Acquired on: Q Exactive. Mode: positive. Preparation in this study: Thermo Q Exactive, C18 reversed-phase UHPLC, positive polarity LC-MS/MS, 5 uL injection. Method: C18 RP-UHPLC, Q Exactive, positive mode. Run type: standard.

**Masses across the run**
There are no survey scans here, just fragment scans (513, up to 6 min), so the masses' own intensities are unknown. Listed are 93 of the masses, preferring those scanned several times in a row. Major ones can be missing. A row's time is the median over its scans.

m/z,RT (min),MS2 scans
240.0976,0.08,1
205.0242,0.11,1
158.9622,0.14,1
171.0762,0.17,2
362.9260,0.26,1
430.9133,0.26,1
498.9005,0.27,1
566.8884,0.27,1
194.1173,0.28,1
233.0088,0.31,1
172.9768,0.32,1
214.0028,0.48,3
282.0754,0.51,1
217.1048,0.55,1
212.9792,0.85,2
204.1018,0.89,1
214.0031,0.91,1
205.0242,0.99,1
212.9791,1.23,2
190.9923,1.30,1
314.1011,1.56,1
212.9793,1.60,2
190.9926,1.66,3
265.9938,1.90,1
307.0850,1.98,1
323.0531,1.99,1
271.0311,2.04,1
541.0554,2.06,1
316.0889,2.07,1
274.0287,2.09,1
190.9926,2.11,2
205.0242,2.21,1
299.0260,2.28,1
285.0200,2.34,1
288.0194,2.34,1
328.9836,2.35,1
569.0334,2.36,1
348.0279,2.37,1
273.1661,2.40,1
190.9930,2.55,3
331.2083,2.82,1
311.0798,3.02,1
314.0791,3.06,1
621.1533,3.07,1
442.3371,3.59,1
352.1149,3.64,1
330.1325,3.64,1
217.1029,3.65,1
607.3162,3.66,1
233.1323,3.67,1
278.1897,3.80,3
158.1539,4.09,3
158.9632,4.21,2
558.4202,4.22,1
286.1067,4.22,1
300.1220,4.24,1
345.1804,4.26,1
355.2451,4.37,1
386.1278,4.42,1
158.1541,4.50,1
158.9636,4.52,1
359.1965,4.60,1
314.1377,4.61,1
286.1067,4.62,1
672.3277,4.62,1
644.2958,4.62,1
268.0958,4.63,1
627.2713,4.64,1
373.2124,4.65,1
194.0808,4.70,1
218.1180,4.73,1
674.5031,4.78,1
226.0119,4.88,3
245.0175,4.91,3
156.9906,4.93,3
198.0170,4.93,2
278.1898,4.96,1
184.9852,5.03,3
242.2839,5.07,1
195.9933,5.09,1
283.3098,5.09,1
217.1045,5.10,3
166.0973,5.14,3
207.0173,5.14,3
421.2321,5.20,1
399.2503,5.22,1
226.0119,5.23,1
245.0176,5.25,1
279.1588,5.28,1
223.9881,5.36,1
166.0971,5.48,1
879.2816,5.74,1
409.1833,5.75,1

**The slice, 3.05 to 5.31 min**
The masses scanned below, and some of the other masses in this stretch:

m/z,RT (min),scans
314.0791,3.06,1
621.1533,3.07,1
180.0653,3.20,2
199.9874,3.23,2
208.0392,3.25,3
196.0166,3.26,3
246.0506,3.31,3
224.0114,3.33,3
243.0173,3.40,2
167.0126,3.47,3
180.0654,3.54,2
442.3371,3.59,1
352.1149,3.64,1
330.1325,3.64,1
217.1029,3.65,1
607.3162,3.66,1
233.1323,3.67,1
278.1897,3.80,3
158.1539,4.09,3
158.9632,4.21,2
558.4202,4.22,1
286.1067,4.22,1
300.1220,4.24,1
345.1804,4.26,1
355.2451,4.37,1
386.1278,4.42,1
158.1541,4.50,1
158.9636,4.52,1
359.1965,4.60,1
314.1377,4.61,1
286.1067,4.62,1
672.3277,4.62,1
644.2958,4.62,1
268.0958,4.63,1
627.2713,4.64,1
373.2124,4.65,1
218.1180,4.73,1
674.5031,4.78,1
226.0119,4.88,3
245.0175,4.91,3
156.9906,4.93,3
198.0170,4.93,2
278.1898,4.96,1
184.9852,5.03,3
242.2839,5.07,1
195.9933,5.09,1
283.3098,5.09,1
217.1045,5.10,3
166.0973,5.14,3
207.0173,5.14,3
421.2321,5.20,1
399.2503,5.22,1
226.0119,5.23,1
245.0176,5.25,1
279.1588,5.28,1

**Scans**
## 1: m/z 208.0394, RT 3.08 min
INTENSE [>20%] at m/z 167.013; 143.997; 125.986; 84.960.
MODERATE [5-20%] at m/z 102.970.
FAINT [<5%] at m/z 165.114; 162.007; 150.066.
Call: Probably not a sample metabolite as such: calcium adduct ion, CaC7H10N3O2+.

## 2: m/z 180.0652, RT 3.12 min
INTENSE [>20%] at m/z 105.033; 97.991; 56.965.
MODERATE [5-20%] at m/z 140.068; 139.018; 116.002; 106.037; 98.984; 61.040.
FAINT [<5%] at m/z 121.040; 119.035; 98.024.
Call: The ion is C9H10NO3+. Much of the strong signal is not assigned to this ion.

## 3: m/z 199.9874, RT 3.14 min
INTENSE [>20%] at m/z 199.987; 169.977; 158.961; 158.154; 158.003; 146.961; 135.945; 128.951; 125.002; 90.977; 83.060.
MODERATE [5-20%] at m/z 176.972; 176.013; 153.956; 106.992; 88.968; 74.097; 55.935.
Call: Probably not a sample metabolite as such: iron adduct ion, FeC5H8N2O3+.

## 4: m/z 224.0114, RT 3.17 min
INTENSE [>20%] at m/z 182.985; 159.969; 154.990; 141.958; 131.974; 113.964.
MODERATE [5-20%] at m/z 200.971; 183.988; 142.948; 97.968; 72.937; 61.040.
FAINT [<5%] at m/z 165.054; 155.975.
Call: Likely inorganic or metal-containing ion.

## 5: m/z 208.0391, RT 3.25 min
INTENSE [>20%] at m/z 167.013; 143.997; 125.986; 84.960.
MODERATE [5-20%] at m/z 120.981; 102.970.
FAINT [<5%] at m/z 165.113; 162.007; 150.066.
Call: Probably not a sample metabolite as such: calcium adduct ion, CaC7H10N3O2+.

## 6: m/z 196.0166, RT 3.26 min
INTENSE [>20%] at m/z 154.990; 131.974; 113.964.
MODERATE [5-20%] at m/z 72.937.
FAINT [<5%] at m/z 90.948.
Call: Likely inorganic or metal-containing ion.

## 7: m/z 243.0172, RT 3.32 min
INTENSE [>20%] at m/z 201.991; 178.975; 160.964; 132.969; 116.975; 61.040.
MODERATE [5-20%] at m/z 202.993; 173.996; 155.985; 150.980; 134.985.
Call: Likely inorganic or metal-containing ion.

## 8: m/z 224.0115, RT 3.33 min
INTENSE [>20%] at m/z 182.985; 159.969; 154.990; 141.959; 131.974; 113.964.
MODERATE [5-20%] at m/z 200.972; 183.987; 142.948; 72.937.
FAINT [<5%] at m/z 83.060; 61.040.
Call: Likely inorganic or metal-containing ion.

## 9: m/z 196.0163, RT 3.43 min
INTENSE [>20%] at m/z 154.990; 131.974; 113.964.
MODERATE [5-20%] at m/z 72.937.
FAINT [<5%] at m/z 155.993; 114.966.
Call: Likely inorganic or metal-containing ion.

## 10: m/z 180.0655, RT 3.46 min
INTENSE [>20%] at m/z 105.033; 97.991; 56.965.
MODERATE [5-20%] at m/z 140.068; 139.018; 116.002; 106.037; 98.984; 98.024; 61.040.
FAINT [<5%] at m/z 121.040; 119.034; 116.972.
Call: The ion is C9H10NO3+. Much of the strong signal is not assigned to this ion.

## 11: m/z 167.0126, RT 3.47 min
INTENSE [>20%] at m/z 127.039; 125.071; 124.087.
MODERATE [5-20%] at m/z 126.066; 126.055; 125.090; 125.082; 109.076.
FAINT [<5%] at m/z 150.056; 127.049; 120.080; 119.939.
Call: Probably not a sample metabolite as such: iron adduct ion, FeC5H12ONa+. This scan alone may not settle the call.

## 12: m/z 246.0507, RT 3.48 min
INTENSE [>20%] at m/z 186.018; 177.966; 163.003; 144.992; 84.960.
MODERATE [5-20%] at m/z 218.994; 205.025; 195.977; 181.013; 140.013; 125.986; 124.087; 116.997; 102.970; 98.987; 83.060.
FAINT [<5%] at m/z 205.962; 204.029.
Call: Unassigned.

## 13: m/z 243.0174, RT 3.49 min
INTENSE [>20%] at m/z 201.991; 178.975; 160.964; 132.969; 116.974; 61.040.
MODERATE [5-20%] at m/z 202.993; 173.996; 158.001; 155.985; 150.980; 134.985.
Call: Likely inorganic or metal-containing ion.

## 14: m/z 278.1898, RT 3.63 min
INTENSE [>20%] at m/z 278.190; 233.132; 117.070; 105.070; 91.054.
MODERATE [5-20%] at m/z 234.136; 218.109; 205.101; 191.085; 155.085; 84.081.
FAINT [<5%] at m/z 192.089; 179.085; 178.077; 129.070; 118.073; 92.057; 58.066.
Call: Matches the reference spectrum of Amitriptyline. Formula C20H23N, ion [M+H]+, structure c12ccccc1C(=CCCN(C)C)c1ccccc1CC2.
Fragment ions: 58.066 C3H8N+ dimethyliminium; 84.081 C5H10N+; 91.054 C7H7+ benzyl/tropylium; 105.070 C8H9+; 117.070 C9H9+; 129.070 C10H9+; 155.085 C12H11+; 179.085 C14H11+; 191.085 C15H11+; 205.101 C16H13+ (*C=C1c2ccccc2CCc2ccccc21); 218.109 C17H14+•; 233.132 C18H17+; 278.190 C20H24N+ precursor

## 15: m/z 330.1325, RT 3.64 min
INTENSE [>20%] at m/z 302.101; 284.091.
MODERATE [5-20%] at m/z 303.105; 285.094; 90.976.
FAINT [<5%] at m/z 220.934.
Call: C18H20NO5+; most likely C18H19NO5 as [M+H]+. No structure assigned.
Fragment ions: 284.091 C16H14NO4+; 302.101 C16H16NO5+

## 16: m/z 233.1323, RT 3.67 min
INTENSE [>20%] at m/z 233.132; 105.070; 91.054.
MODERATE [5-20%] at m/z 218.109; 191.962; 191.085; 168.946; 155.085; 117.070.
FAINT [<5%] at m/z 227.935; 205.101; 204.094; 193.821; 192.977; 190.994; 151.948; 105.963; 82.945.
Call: The ion is C18H17+.
Fragment ions: 91.054 C7H7+; 105.070 C8H9+; 117.070 C9H9+; 155.085 C12H11+; 191.085 C15H11+; 205.101 C16H13+; 218.109 C17H14+•; 233.132 C18H17+ precursor
Chance of each structure: 11% C=CC=C1c2ccccc2CCc2ccccc21 as [M+H]+; 3% OCCC=C1c2ccccc2CCc2ccccc21 as [M+H-H2O]+; 86% not listed

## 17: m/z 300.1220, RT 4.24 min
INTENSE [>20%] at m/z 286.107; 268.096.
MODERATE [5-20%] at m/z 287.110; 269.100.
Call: C17H18NO4+; most likely C17H17NO4 as [M+H]+. No structure assigned.
Fragment ions: 268.096 C16H14NO3+; 286.107 C16H16NO4+
Chance of each structure for C17H17NO4 [M+H]+: 20% COC(=O)c1cc2cc3c4c(c2oc1=O)CCCN4CCC3 (in silico); 80% not listed

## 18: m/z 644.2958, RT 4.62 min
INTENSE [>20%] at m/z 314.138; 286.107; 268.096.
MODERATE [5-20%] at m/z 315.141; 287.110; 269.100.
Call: [2M+NH4]+ of C18H19NO4, probably Coumarin 314, CCOC(=O)c1cc2cc3c4c(c2oc1=O)CCCN4CCC3. This ion alone may not settle the call.
Fragment ions: 268.096 C16H14NO3+ (*C(=O)c1cc2cc3c4c(c2oc1=O)CCCN4CCC3); 286.107 C16H16NO4+ (*OC(=O)c1cc2cc3c4c(c2oc1=O)CCCN4CCC3); 314.138 C18H20NO4+

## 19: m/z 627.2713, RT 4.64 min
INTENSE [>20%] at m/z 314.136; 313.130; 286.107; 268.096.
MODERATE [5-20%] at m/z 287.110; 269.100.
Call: Comes out with scan 18, and together they fit one molecule, C18H19NO4, as [2M+NH4]+ there and [2M+H]+ here. The ion is then C36H39N2O8+.
Fragment ions: 268.096 C16H14NO3+; 286.107 C16H16NO4+; 313.130 C18H19NO4+•; 314.136 C15H22O7+•

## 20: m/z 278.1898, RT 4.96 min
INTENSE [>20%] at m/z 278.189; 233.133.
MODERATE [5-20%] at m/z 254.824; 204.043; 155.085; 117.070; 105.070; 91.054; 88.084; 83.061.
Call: The ion is C20H24N+.
Fragment ions: 91.054 C7H7+; 105.070 C8H9+; 117.070 C9H9+; 155.085 C12H11+; 233.133 C18H17+; 278.189 C20H24N+ precursor

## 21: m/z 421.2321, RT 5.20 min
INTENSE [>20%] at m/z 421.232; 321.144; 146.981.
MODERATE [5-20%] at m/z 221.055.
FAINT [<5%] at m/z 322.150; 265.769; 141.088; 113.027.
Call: C18H39NaO7P+; most likely C18H39O7P as [M+Na]+. No structure assigned.
Fragment ions: 141.088 C6H14NaO2+; 146.981 C2H5NaO4P+; 221.055 C6H15NaO5P+; 321.144 C12H27NaO6P+; 421.232 C18H39NaO7P+ precursor
Chance of each structure for C18H39O7P [M+Na]+: 17% Tri(butoxyethyl)phosphate, CCCCOCCOP(=O)(OCCOCCCC)OCCOCCCC; 83% not listed

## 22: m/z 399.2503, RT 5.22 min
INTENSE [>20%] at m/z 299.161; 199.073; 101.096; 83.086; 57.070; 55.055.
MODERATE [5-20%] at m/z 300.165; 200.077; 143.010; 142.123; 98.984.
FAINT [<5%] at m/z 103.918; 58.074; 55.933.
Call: Elutes with scan 21, and the two masses fit one molecule, C18H39O7P, as [M+Na]+ there and [M+H]+ here. Tri(butoxyethyl)phosphate, CCCCOCCOP(=O)(OCCOCCCC)OCCOCCCC; C18H39O7P, [M+H]+. No standard was run. Class: Organic phosphoric acids and derivatives.
Fragment ions: 55.055 C4H7+; 57.070 C4H9+ (*CCCC); 83.086 C6H11+; 98.984 H4O4P+; 101.096 C6H13O+ (*CCOCCCC); 143.010 C2H8O5P+; 199.073 C6H16O5P+; 299.161 C12H28O6P+ (*OP(=O)(OCCOCCCC)OCCOCCCC)
Chance of each structure for C18H39O7P [M+H]+: 96% Tri(butoxyethyl)phosphate, CCCCOCCOP(=O)(OCCOCCCC)OCCOCCCC; 4% not listed

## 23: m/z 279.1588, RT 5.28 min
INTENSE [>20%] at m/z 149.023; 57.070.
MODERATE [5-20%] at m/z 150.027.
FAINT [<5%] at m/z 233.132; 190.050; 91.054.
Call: C16H23O4+; most likely C16H22O4 as [M+H]+. No structure assigned.
Fragment ions: 57.070 C4H9+; 91.054 C7H7+; 149.023 C8H5O3+

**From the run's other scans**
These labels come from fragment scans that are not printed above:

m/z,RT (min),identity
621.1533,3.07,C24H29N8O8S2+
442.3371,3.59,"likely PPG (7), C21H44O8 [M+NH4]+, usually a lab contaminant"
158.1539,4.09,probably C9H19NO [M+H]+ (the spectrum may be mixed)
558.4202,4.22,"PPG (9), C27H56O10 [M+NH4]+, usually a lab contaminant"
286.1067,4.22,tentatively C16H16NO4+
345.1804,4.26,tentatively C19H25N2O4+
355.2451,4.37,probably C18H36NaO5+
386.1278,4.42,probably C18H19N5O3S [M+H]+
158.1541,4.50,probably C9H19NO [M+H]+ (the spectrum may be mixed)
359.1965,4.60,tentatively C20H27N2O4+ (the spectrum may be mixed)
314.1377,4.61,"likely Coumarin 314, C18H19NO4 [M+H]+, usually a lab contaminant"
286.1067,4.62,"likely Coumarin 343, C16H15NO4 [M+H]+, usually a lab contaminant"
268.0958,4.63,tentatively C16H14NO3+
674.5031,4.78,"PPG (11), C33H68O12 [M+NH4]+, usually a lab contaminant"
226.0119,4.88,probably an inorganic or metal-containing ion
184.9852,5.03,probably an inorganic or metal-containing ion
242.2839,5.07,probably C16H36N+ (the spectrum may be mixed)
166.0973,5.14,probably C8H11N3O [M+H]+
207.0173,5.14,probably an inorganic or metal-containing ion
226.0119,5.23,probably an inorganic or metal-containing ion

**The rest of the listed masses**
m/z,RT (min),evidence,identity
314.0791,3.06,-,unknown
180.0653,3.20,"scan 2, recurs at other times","probably C9H10NO3+ (the spectrum may be mixed) (perhaps background, or a peak's tail)"
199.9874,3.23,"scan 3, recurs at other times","probably an iron adduct ion (perhaps background, or a peak's tail)"
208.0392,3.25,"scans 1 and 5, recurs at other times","probably a calcium adduct ion (perhaps background, or a peak's tail)"
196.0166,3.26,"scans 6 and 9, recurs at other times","probably an inorganic or metal-containing ion (perhaps background, or a peak's tail)"
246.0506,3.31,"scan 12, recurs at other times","unknown (perhaps background, or a peak's tail)"
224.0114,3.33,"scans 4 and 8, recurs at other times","probably an inorganic or metal-containing ion (perhaps background, or a peak's tail)"
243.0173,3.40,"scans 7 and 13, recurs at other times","probably an inorganic or metal-containing ion (perhaps background, or a peak's tail)"
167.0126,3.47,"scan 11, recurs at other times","probably an iron adduct ion (perhaps background, or a peak's tail)"
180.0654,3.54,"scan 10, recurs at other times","probably C9H10NO3+ (the spectrum may be mixed) (perhaps background, or a peak's tail)"
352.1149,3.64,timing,probably [M+Na]+ of the molecule that gives 330.1325 (C18H19NO5)
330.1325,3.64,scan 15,probably C18H19NO5 [M+H]+
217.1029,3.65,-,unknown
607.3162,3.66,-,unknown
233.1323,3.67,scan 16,C18H17+
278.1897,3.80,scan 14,"putatively Amitriptyline, C20H23N [M+H]+"
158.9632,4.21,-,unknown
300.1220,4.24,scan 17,probably C17H17NO4 [M+H]+
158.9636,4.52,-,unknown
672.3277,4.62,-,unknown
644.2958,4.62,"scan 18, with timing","probably [2M+NH4]+ of the molecule that gives 314.1377 (likely Coumarin 314), usually a lab contaminant"
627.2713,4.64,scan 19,C36H39N2O8+
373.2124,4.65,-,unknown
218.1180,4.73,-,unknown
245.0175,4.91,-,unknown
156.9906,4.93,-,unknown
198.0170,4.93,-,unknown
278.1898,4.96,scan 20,C20H24N+
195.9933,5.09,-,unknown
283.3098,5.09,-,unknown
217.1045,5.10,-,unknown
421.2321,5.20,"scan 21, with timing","probably [M+Na]+ of the molecule that gives 399.2503 (Tri(butoxyethyl)phosphate), usually a lab contaminant"
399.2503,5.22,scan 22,"Tri(butoxyethyl)phosphate, C18H39O7P [M+H]+, usually a lab contaminant"
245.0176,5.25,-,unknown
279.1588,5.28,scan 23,probably C16H22O4 [M+H]+

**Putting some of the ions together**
- At 3.64 min, 2 masses probably come from one molecule, C18H19NO5: 330.1325 [M+H]+ and 352.1149 [M+Na]+.
- At 4.61 min, 2 masses probably come from one molecule, likely Coumarin 314 (C18H19NO4), usually a lab contaminant: 314.1377 [M+H]+ and 644.2958 [2M+NH4]+.
- At 5.22 min, 2 masses probably come from one molecule, Tri(butoxyethyl)phosphate (C18H39O7P), usually a lab contaminant: 399.2503 [M+H]+ and 421.2321 [M+Na]+.